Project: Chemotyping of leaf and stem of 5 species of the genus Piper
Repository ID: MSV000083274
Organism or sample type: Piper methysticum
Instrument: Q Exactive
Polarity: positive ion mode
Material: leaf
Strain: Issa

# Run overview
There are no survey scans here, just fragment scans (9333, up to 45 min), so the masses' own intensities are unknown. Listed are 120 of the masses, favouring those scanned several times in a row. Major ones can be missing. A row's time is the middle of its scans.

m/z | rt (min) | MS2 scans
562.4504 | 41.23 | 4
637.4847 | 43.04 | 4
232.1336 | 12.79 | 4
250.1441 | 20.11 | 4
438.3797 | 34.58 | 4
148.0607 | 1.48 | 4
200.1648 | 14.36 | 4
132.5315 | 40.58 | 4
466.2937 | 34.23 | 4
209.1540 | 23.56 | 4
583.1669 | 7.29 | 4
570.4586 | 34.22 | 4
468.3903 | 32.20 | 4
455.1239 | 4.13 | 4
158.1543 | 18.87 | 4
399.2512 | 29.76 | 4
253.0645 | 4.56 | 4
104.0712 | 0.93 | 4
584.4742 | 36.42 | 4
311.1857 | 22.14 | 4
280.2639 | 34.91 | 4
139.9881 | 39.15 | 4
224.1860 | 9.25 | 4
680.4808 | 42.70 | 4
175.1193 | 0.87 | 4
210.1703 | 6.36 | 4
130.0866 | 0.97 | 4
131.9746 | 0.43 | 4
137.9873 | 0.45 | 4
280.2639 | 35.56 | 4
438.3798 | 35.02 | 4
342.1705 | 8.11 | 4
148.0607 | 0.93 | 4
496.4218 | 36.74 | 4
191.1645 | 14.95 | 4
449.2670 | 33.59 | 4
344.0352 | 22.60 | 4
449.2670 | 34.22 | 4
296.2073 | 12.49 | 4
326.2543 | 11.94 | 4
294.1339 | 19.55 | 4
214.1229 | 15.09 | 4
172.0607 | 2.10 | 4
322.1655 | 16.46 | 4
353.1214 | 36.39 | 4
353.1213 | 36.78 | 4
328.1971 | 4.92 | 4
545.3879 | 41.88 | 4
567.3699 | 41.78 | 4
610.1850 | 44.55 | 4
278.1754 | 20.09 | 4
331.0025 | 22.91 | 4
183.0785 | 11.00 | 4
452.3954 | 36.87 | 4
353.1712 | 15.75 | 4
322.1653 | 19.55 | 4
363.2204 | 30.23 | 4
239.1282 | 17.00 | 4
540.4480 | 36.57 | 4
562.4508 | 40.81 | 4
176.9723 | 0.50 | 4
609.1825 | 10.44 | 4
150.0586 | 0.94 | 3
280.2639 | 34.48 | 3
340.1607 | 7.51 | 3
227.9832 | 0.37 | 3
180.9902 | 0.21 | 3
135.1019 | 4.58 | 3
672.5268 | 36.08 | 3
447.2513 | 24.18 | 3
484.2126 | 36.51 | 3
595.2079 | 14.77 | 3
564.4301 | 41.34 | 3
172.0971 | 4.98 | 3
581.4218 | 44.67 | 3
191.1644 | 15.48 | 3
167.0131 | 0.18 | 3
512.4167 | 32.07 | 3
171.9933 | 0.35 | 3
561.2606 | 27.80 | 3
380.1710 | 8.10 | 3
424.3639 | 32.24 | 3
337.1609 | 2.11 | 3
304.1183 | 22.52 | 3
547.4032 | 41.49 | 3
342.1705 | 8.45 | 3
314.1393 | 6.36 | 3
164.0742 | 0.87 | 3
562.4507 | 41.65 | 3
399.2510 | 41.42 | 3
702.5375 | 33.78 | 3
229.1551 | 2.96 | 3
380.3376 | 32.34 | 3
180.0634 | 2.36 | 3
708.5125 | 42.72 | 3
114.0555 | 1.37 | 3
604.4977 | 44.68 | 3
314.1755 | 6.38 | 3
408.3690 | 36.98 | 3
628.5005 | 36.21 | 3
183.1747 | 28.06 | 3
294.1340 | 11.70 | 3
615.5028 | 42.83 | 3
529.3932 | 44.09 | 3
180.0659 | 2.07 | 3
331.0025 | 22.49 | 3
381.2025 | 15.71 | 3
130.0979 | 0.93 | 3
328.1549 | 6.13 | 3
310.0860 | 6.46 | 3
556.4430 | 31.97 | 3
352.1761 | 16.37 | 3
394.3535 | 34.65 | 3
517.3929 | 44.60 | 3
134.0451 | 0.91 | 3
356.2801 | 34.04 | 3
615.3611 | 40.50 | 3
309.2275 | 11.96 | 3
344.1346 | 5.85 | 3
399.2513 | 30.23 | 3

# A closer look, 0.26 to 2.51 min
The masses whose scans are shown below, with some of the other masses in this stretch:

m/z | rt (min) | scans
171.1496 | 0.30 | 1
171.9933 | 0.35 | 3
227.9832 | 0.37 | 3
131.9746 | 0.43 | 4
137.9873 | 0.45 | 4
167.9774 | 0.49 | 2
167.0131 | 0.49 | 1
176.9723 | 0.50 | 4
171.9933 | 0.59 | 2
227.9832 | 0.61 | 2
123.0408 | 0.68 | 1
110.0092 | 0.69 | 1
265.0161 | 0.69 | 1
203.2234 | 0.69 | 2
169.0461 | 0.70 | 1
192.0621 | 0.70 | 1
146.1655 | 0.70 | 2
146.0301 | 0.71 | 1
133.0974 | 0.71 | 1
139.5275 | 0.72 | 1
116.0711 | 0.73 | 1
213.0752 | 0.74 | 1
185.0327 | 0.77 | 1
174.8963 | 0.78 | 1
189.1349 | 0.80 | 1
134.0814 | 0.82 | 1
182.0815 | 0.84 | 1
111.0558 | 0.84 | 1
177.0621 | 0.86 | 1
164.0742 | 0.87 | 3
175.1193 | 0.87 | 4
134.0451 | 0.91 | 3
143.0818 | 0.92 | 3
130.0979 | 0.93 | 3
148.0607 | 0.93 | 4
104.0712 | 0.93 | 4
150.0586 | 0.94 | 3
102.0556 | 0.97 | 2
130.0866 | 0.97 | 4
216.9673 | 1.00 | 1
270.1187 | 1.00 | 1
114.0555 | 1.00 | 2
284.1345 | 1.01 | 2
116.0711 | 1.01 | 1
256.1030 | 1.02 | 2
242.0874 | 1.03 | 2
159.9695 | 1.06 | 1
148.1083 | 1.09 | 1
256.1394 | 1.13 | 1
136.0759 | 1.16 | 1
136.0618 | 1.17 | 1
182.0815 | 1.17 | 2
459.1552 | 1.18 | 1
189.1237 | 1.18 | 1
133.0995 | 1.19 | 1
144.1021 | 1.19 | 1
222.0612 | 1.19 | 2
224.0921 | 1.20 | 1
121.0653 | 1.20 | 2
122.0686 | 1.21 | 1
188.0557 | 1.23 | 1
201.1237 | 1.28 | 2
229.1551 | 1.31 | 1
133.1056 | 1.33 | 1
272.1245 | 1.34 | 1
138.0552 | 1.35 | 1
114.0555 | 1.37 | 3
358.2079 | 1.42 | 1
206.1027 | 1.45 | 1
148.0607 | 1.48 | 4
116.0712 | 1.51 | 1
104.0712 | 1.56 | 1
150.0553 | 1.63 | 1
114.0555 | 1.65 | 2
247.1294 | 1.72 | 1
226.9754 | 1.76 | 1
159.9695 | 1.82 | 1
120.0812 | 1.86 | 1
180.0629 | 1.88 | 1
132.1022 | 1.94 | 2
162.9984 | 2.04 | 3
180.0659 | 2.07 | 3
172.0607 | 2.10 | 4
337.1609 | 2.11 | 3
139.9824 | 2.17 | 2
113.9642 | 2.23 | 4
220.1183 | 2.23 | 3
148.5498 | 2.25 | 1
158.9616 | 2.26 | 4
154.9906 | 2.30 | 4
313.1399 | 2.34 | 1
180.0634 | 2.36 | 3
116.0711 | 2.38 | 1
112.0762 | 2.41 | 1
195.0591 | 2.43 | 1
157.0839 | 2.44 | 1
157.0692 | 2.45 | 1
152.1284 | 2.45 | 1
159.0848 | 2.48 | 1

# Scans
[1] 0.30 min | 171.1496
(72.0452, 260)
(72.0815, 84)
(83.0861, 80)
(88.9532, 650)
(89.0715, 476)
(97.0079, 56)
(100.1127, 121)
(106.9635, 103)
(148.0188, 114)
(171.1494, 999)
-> The ion is C9H19N2O+.
Peak assignments: 171.1494 C9H19N2O+ (precursor); 100.1127 C6H14N+ (loss of C3H5NO); 89.0715 C3H9N2O+ (loss of C6H10); 83.0861 C6H11+ (loss of C3H8N2O); 72.0815 C4H10N+ (loss of C5H9NO); 72.0452 C3H6NO+ (loss of C6H13N)

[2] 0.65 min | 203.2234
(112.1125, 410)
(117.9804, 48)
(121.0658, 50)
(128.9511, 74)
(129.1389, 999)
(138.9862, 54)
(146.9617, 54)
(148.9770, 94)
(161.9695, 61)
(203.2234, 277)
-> Likely Spermine, NCCCNCCCCNCCCN (C10H26N4, [M+H]+). A better scan would help confirm this.
Ranked candidates for C10H26N4 [M+H]+: Spermine, NCCCNCCCCNCCCN (0.86); other (0.14)
Peak assignments: 203.2234 C10H27N4+ (precursor); 129.1389 C7H17N2+ (*CCCCNCCCN)

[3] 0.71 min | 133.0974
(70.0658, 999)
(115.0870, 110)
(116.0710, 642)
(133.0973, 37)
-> Likely Ornithine, NCCCC(N)C(=O)O (C5H12N2O2, [M+H]+).
Ranked candidates for C5H12N2O2 [M+H]+: Ornithine, NCCCC(N)C(=O)O (0.83); other (0.17)
Peak assignments: 133.0973 C5H13N2O2+ (precursor); 116.0710 C5H10NO2+ (loss of NH3); 115.0870 C5H11N2O+ (loss of H2O); 70.0658 C4H8N+ (loss of CH5NO2)

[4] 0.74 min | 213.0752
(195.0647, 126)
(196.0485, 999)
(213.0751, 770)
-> Tentatively Arginine, NC(N)=NCCCC(N)C(=O)O (C6H14N4O2, [M+K]+). Another ion of the same compound would help confirm this.
Peak assignments: 213.0751 C6H14KN4O2+ (precursor); 196.0485 C6H11KN3O2+ (loss of NH3); 195.0647 C6H12KN4O+ (loss of H2O)

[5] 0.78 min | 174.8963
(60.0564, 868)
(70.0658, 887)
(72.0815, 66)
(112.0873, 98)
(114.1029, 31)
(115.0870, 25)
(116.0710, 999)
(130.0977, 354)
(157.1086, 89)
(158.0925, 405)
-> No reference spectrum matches. No formula scored well.

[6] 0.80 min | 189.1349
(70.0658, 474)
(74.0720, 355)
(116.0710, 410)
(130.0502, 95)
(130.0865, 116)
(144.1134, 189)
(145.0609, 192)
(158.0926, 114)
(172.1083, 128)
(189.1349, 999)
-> Likely Targinine, CNC(=N)NCCCC(N)C(=O)O (C7H16N4O2, [M+H]+).
Ranked candidates for C7H16N4O2 [M+H]+: Targinine, CNC(=N)NCCCC(N)C(=O)O (0.78); other (0.22)
Peak assignments: 189.1349 C7H17N4O2+ (precursor); 172.1083 C7H14N3O2+ (loss of NH3); 158.0926 C6H12N3O2+ (loss of CH5N); 144.1134 C6H14N3O+ (loss of CH3NO); 130.0865 C6H12NO2+ (loss of CH5N3); 116.0710 C5H10NO2+ (*CCCC(N)C(=O)O); 70.0658 C4H8N+ (loss of C3H9N3O2)

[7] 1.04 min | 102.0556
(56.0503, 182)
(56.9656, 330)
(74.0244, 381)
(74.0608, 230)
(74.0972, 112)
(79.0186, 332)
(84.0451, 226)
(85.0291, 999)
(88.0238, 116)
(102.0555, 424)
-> Ion C4H8NO2+, likely [M+H]+ of C4H7NO2; structure open.
Ranked candidates for C4H7NO2 [M+H]+: Acetoacetamide, CC(=O)CC(N)=O (0.33); other (0.67)
Peak assignments: 102.0555 C4H8NO2+ (precursor); 85.0291 C4H5O2+ (loss of NH3); 84.0451 C4H6NO+ (loss of H2O); 74.0608 C3H8NO+ (loss of CO); 74.0244 C2H4NO2+ (loss of C2H4); 56.0503 C3H6N+ (loss of CH2O2)

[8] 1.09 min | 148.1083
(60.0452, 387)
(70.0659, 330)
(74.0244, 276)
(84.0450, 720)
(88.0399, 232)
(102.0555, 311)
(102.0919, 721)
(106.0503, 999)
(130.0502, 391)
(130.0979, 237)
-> The ion is C5H14N3O2+.
Ranked candidates for C5H13N3O2 [M+H]+: 2-(4,4-dihydroxybutyl)guanidine, NC(N)=NCCCC(O)O (0.15); 2-amino-5-hydrazinylpentanoic acid, NNCCCC(N)C(=O)O (0.07); other (0.78)
Peak assignments: 130.0979 C5H12N3O+ (loss of H2O); 102.0555 C4H8NO2+ (loss of CH6N2); 88.0399 C3H6NO2+ (loss of C2H8N2); 84.0450 C4H6NO+; 74.0244 C2H4NO2+ (loss of C3H10N2); 70.0659 C4H8N+ (loss of CH6N2O2); 60.0452 C2H6NO+ (loss of C3H8N2O)

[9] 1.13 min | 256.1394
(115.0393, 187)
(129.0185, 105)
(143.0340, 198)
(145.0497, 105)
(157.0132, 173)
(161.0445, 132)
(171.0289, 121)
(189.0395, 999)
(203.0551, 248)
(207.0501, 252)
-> The ion is C9H22NO7+. A better scan would help confirm this. Much of the strong signal is not assigned to this ion.

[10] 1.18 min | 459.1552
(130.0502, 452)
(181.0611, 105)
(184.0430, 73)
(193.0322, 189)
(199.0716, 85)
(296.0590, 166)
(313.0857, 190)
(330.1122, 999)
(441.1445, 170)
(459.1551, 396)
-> Ion C18H27N4O8S+, likely [M+H]+ of C18H26N4O8S; structure open.
Peak assignments: 459.1551 C18H27N4O8S+ (precursor); 441.1445 C18H25N4O7S+ (loss of H2O); 330.1122 C13H20N3O5S+ (loss of C5H7NO3); 313.0857 C13H17N2O5S+ (loss of C5H10N2O3); 296.0590 C13H14NO5S+ (loss of C5H13N3O3); 199.0716 C8H11N2O4+; 193.0322 C10H9O2S+; 184.0430 C8H10NO2S+; 181.0611 C8H9N2O3+; 130.0502 C5H8NO3+

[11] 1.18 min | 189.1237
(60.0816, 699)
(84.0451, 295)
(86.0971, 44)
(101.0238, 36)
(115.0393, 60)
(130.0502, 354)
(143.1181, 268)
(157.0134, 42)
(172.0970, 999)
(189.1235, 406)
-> Ion C8H17N2O3+, likely [M+H]+ of C8H16N2O3; structure open.
Ranked candidates for C8H16N2O3 [M+H]+: CC(C)NC(=O)CCC(N)C(=O)O (0.21); 2-amino-5-oxo-5-(propylamino)pentanoic acid, CCCNC(=O)CCC(N)C(=O)O (0.10); other (0.69)
Peak assignments: 189.1235 C8H17N2O3+ (precursor); 172.0970 C8H14NO3+ (loss of NH3); 143.1181 C7H15N2O+ (loss of CH2O2); 130.0502 C5H8NO3+ (loss of C3H9N); 115.0393 C5H7O3+ (loss of C3H10N2); 86.0971 C5H12N+ (loss of C3H5NO3); 84.0451 C4H6NO+ (loss of C4H11NO2); 60.0816 C3H10N+ (loss of C5H7NO3)

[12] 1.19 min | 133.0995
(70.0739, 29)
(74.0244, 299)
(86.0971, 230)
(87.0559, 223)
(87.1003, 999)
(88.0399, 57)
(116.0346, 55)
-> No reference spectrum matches. No formula scored well. Fragments with one fitting formula: 88.0399 C3H6NO2+, 87.0559 C3H7N2O+.

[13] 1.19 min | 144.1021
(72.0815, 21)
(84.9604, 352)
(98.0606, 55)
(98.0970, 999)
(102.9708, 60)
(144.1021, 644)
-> The ion is C7H14NO2+.
Peak assignments: 144.1021 C7H14NO2+ (precursor); 98.0970 C6H12N+ (loss of CH2O2); 98.0606 C5H8NO+ (loss of C2H6O)

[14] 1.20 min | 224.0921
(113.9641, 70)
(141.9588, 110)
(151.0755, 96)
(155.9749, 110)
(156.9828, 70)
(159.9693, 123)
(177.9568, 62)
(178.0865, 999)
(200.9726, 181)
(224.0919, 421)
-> Ion C11H14NO4+, likely [M+H]+ of C11H13NO4; structure open.
Peak assignments: 224.0919 C11H14NO4+ (precursor); 178.0865 C10H12NO2+ (loss of CH2O2); 151.0755 C9H11O2+ (loss of C2H3NO2)

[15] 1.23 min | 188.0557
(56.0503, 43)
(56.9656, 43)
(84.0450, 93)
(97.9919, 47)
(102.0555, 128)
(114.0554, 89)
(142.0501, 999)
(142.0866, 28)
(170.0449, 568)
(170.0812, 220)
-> The ion is C7H10NO5+.
Ranked candidates: Macpca, O=C(O)CC(=O)NC1(C(=O)O)CC1 as [M+H]+ (0.24); CC(O)C(NC(=O)CC(=O)O)C(=O)O as [M+H-H2O]+ (in silico) (0.03); other (0.73)
Peak assignments: 170.0449 C7H8NO4+ (loss of H2O); 142.0501 C6H8NO3+ (loss of CH2O2); 114.0554 C5H8NO2+ (loss of C2H2O3); 102.0555 C4H8NO2+ (loss of C3H2O3); 84.0450 C4H6NO+ (loss of C3H4O4); 56.0503 C3H6N+ (loss of C4H4O5)

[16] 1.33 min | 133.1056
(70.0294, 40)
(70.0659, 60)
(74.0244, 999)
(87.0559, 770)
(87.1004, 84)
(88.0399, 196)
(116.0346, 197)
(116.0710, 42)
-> Tentative composition C6H14NO2+. What was isolated is the M+1 isotope of that ion.

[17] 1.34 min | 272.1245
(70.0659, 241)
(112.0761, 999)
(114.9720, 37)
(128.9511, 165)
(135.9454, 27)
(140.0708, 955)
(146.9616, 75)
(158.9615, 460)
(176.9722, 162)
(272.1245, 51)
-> Ion C11H18N3O5+, likely [M+H]+ of C11H17N3O5; structure open.
Ranked candidates for C11H17N3O5 [M+H]+: CC(=O)N1CCCC1C(=O)NCC(=O)NCC(=O)O (0.09); CC(=O)N1CCCC1C(=O)NC(CC(N)=O)C(=O)O (in silico) (0.03); other (0.88)
Peak assignments: 272.1245 C11H18N3O5+ (precursor); 140.0708 C7H10NO2+ (loss of C4H8N2O3); 112.0761 C6H10NO+ (loss of C5H8N2O4); 70.0659 C4H8N+

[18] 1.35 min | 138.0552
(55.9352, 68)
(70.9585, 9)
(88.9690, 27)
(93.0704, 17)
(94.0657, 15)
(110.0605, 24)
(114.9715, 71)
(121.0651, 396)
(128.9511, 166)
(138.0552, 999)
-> The ion is C7H8NO2+. Possibly formed in the source.

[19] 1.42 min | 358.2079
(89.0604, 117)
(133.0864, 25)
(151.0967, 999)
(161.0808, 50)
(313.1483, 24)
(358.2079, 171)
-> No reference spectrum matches. Formula candidates: C14H32NO9+, score 0.61. The first would be C14H28O9 as [M+NH4]+. If C14H32NO9+: assigned product ions: 161.0808 C7H13O4+, 151.0967 C6H15O4+, 89.0604 C4H9O2+.

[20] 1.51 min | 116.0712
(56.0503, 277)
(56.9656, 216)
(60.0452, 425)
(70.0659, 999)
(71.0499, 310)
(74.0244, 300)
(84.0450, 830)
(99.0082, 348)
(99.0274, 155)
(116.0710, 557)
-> Ion C5H10NO2+, likely [M+H]+ of C5H9NO2; structure open.
Peak assignments: 116.0710 C5H10NO2+ (precursor); 84.0450 C4H6NO+ (loss of CH4O); 74.0244 C2H4NO2+ (loss of C3H6); 71.0499 C4H7O+ (loss of CH3NO); 70.0659 C4H8N+ (loss of CH2O2); 60.0452 C2H6NO+ (loss of C3H4O); 56.0503 C3H6N+ (loss of C2H4O2)

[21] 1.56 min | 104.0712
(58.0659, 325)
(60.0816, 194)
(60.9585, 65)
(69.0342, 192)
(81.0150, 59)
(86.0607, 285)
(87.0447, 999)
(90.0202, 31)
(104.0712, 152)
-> Likely gamma-Aminobutyric acid, NCCCC(=O)O (C4H9NO2, [M+H]+).
Ranked candidates for C4H9NO2 [M+H]+: gamma-Aminobutyric acid, NCCCC(=O)O (0.72); other (0.28)
Peak assignments: 104.0712 C4H10NO2+ (precursor); 87.0447 C4H7O2+ (loss of NH3); 86.0607 C4H8NO+ (loss of H2O); 69.0342 C4H5O+ (loss of H2O + NH3); 60.0816 C3H10N+ (loss of CO2); 58.0659 C3H8N+ (loss of CH2O2)

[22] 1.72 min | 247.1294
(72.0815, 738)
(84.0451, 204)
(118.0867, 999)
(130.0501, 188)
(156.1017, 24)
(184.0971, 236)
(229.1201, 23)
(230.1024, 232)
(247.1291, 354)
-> Likely gamma-glutamylvaline, CC(C)C(NC(=O)CCC(N)C(=O)O)C(=O)O (C10H18N2O5, [M+H]+).
Ranked candidates for C10H18N2O5 [M+H]+: gamma-glutamylvaline, CC(C)C(NC(=O)CCC(N)C(=O)O)C(=O)O (0.70); 2-amino-5-[[(1S)-1-carboxybutyl]amino]-5-oxopentanoic acid, CCCC(NC(=O)CCC(N)C(=O)O)C(=O)O (0.04); other (0.26)
Peak assignments: 247.1291 C10H19N2O5+ (precursor); 230.1024 C10H16NO5+ (loss of NH3); 184.0971 C9H14NO3+ (loss of CH5NO2); 130.0501 C5H8NO3+ (*C(=O)CCC(N)C(=O)O); 118.0867 C5H12NO2+ (*NC(C(=O)O)C(C)C); 84.0451 C4H6NO+ (loss of C6H13NO4); 72.0815 C4H10N+ valine immonium

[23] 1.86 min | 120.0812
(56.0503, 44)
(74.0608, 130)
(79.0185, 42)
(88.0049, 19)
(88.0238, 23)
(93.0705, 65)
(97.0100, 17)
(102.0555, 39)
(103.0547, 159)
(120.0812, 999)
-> Tentative composition C8H10N+. Another ion of the same compound would help confirm this.
Peak assignments: 120.0812 C8H10N+ (precursor); 103.0547 C8H7+ (loss of NH3); 93.0705 C7H9+ (loss of HCN); 56.0503 C3H6N+ (loss of C5H4)

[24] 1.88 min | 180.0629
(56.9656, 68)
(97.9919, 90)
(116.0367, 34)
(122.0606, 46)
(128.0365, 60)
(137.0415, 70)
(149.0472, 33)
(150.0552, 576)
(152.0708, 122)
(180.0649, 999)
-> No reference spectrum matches. No formula scored well.

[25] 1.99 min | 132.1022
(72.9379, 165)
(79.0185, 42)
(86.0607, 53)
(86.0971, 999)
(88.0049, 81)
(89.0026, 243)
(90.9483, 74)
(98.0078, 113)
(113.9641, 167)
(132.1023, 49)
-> Ion C6H14NO2+, likely [M+H]+ of C6H13NO2; structure open. A better scan would help confirm this.
Ranked candidates for C6H13NO2 [M+H]+: Leucine, CC(C)CC(N)C(=O)O (0.38); Isoleucine, CCC(C)C(N)C(=O)O (0.10); other (0.52)
Peak assignments: 132.1023 C6H14NO2+ (precursor); 86.0971 C5H12N+ (loss of CH2O2); 86.0607 C4H8NO+ (loss of C2H6O)

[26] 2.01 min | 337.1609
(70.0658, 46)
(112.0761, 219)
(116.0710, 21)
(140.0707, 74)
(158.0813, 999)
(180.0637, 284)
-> Ion C13H25N2O8+, likely [M+NH4]+ of C13H21NO8; structure open.
Ranked candidates for C13H21NO8 [M+NH4]+: CC(=O)N1CCCC1C(=O)OC1OC(CO)C(O)C(O)C1O (in silico) (0.16); other (0.84)
Peak assignments: 158.0813 C7H12NO3+ (loss of C6H13NO5); 140.0707 C7H10NO2+ (loss of C6H15NO6); 112.0761 C6H10NO+; 70.0658 C4H8N+

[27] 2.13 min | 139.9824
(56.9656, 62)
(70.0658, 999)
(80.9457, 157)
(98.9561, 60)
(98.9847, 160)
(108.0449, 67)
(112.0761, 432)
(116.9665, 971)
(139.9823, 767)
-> Likely inorganic or metal-containing ion. A better scan would help confirm this.

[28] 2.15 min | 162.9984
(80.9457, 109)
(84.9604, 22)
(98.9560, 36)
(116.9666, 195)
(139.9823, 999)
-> Likely inorganic or metal-containing ion.

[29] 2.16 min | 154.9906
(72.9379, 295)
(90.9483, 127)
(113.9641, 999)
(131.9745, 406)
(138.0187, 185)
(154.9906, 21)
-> Likely inorganic or metal-containing ion.

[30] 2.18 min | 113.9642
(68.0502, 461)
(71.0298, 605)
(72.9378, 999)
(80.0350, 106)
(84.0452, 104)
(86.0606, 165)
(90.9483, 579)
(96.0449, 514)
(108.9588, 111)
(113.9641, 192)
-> Reads as iron adduct ion (FeC2H4NO+).

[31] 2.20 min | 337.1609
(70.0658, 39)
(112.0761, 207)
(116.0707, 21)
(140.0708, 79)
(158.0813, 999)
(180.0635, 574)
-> Ion C13H25N2O8+, likely [M+NH4]+ of C13H21NO8; structure open.
Ranked candidates for C13H21NO8 [M+NH4]+: CC(=O)N1CCCC1C(=O)OC1OC(CO)C(O)C(O)C1O (in silico) (0.16); other (0.84)
Peak assignments: 158.0813 C7H12NO3+ (loss of C6H13NO5); 140.0708 C7H10NO2+ (loss of C6H15NO6); 112.0761 C6H10NO+

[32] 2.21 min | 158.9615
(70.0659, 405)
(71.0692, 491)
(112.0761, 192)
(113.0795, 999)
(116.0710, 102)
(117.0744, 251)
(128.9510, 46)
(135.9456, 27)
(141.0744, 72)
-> Likely salt cluster ion. A better scan would help confirm this.

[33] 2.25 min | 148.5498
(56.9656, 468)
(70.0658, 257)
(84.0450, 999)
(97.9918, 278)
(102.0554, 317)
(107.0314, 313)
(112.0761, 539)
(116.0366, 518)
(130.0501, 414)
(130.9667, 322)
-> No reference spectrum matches. No formula scored well.

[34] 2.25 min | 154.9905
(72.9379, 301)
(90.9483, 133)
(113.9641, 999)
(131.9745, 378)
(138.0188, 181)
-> Likely inorganic or metal-containing ion.

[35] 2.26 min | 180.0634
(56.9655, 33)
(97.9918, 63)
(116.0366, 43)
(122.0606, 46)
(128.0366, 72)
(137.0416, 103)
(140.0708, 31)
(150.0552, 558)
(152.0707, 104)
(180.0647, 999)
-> The ion is C7H11NNaO3+. Another ion of the same compound would help confirm this.

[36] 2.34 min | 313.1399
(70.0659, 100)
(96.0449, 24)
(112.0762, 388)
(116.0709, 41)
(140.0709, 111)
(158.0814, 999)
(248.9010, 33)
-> Tentative composition C14H21N2O6+.
Peak assignments: 158.0814 C7H12NO3+ (loss of C7H9NO3); 140.0709 C7H10NO2+ (loss of C7H11NO4); 116.0709 C5H10NO2+ (loss of C9H11NO4); 112.0762 C6H10NO+; 70.0659 C4H8N+

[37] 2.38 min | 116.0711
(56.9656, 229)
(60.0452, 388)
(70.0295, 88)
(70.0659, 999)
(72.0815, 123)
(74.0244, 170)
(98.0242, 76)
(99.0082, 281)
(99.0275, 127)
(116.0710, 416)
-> Ion C5H10NO2+, likely [M+H]+ of C5H9NO2; structure open.
Peak assignments: 116.0710 C5H10NO2+ (precursor); 74.0244 C2H4NO2+ (loss of C3H6); 72.0815 C4H10N+ (loss of CO2); 70.0659 C4H8N+ (loss of CH2O2); 70.0295 C3H4NO+ (loss of C2H6O); 60.0452 C2H6NO+ (loss of C3H4O)

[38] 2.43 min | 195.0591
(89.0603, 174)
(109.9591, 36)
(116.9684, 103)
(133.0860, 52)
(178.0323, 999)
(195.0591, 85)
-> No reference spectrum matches. Formula candidates: C9H11N2OS+, score 0.87. The first would be C9H10N2OS as [M+H]+. Precursor loses NH3 to 178.0323.

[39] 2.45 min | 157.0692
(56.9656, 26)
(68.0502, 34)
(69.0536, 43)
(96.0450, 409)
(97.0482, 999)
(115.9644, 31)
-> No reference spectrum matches. No formula scored well. Precursor loses C2H4O2 to 97.0482.

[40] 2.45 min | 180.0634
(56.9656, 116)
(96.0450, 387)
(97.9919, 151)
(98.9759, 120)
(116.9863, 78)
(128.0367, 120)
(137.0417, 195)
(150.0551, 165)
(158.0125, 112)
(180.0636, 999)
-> The ion is C7H11NNaO3+. Another ion of the same compound would help confirm this.

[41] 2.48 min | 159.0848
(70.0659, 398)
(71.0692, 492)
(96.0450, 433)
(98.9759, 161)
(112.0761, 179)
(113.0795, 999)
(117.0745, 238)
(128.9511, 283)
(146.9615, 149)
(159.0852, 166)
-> The ion is C7H12NO3+. What was isolated is the M+1 isotope of that ion.

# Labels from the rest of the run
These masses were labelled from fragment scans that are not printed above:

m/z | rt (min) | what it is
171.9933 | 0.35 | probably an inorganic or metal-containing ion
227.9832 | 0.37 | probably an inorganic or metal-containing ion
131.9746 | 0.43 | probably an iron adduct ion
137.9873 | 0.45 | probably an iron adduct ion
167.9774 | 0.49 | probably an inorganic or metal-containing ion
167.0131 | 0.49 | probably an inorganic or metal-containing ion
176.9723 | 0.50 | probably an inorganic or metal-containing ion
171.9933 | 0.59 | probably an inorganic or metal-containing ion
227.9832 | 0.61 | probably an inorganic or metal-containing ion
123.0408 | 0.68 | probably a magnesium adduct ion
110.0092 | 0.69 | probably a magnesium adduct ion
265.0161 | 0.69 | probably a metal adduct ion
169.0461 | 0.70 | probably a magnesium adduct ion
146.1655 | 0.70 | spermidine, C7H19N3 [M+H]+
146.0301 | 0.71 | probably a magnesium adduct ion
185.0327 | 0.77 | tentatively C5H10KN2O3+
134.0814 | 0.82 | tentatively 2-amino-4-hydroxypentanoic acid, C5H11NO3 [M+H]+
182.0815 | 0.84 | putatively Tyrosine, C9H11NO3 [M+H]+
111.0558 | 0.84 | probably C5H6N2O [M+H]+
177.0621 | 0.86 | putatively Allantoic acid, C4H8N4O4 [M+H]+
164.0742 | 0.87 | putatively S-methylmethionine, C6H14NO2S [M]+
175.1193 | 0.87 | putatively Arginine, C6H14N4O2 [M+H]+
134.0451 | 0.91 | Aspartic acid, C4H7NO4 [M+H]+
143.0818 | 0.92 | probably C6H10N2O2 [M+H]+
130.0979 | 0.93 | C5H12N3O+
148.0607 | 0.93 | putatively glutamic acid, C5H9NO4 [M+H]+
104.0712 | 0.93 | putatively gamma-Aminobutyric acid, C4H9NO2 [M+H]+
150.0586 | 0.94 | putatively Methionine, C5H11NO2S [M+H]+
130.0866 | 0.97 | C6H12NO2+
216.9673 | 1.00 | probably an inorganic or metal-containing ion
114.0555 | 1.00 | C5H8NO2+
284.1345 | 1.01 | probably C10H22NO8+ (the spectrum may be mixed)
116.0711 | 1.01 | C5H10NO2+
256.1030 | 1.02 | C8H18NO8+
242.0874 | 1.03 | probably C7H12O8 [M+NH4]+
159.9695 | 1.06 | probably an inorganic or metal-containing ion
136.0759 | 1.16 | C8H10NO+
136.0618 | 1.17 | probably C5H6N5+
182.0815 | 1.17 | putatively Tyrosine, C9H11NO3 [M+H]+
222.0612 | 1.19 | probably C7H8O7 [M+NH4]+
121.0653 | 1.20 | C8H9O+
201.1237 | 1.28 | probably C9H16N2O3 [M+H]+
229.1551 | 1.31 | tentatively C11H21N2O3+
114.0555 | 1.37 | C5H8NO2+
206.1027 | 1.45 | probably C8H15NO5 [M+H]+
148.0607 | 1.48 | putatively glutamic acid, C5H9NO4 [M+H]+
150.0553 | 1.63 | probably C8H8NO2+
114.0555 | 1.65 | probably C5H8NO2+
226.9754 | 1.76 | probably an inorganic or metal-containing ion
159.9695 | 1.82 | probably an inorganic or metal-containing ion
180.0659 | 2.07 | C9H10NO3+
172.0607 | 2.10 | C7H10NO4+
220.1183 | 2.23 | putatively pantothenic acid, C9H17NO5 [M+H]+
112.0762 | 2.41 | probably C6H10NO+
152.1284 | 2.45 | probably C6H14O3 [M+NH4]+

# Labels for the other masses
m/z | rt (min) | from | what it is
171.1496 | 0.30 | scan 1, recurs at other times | C9H19N2O+ (perhaps background, or a peak's tail)
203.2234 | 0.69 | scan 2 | likely Spermine, C10H26N4 [M+H]+
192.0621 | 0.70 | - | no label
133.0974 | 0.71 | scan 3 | likely Ornithine, C5H12N2O2 [M+H]+
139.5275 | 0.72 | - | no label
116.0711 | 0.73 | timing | probably [M+H-NH3]+ of the molecule that gives 133.0974 (likely Ornithine)
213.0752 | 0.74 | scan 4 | tentatively Arginine, C6H14N4O2 [M+K]+
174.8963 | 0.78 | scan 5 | no label
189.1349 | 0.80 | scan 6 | likely Targinine, C7H16N4O2 [M+H]+
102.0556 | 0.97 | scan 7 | probably C4H7NO2 [M+H]+
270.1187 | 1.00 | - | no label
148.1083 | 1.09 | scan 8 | C5H14N3O2+
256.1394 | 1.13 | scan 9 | probably C9H22NO7+ (the spectrum may be mixed)
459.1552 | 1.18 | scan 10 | probably C18H26N4O8S [M+H]+
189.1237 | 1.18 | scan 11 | probably C8H16N2O3 [M+H]+
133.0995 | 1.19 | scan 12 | no label
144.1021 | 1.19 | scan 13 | C7H14NO2+
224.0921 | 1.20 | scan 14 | probably C11H13NO4 [M+H]+
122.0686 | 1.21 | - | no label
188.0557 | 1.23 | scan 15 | C7H10NO5+
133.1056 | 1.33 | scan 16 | perhaps an isotope peak of C6H14NO2+
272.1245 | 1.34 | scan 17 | probably C11H17N3O5 [M+H]+
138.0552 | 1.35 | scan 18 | probably C7H8NO2+
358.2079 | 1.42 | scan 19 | no label
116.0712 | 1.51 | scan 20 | probably C5H9NO2 [M+H]+
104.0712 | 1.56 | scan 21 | likely gamma-Aminobutyric acid, C4H9NO2 [M+H]+
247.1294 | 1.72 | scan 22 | likely gamma-glutamylvaline, C10H18N2O5 [M+H]+
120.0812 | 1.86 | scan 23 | tentatively C8H10N+
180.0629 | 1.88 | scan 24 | no label
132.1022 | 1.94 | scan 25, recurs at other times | probably C6H13NO2 [M+H]+ (perhaps background, or a peak's tail)
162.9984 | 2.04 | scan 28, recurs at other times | probably an inorganic or metal-containing ion (perhaps background, or a peak's tail)
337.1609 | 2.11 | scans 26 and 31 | probably C13H21NO8 [M+NH4]+
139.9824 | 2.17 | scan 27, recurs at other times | probably an inorganic or metal-containing ion (perhaps background, or a peak's tail)
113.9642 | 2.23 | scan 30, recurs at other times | probably an iron adduct ion (perhaps background, or a peak's tail)
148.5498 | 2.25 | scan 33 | no label
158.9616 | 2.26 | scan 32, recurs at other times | probably a salt cluster ion (perhaps background, or a peak's tail)
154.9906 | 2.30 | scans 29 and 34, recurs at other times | probably an inorganic or metal-containing ion (perhaps background, or a peak's tail)
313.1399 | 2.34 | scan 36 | tentatively C14H21N2O6+
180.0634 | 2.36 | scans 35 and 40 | probably C7H11NNaO3+
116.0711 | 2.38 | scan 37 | probably C5H9NO2 [M+H]+
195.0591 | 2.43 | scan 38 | no label
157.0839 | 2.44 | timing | probably [M+Na]+ of the molecule that gives 152.1284 (C6H14O3)
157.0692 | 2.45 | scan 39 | no label
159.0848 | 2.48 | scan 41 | perhaps an isotope peak of C7H12NO3+

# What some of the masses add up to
- At 0.71 min, 2 masses probably come from one molecule, likely Ornithine (C5H12N2O2): 133.0974 [M+H]+ and 116.0711 [M+H-NH3]+.
- At 2.45 min, 2 masses probably come from one molecule, C6H14O3: 152.1284 [M+NH4]+ and 157.0839 [M+Na]+.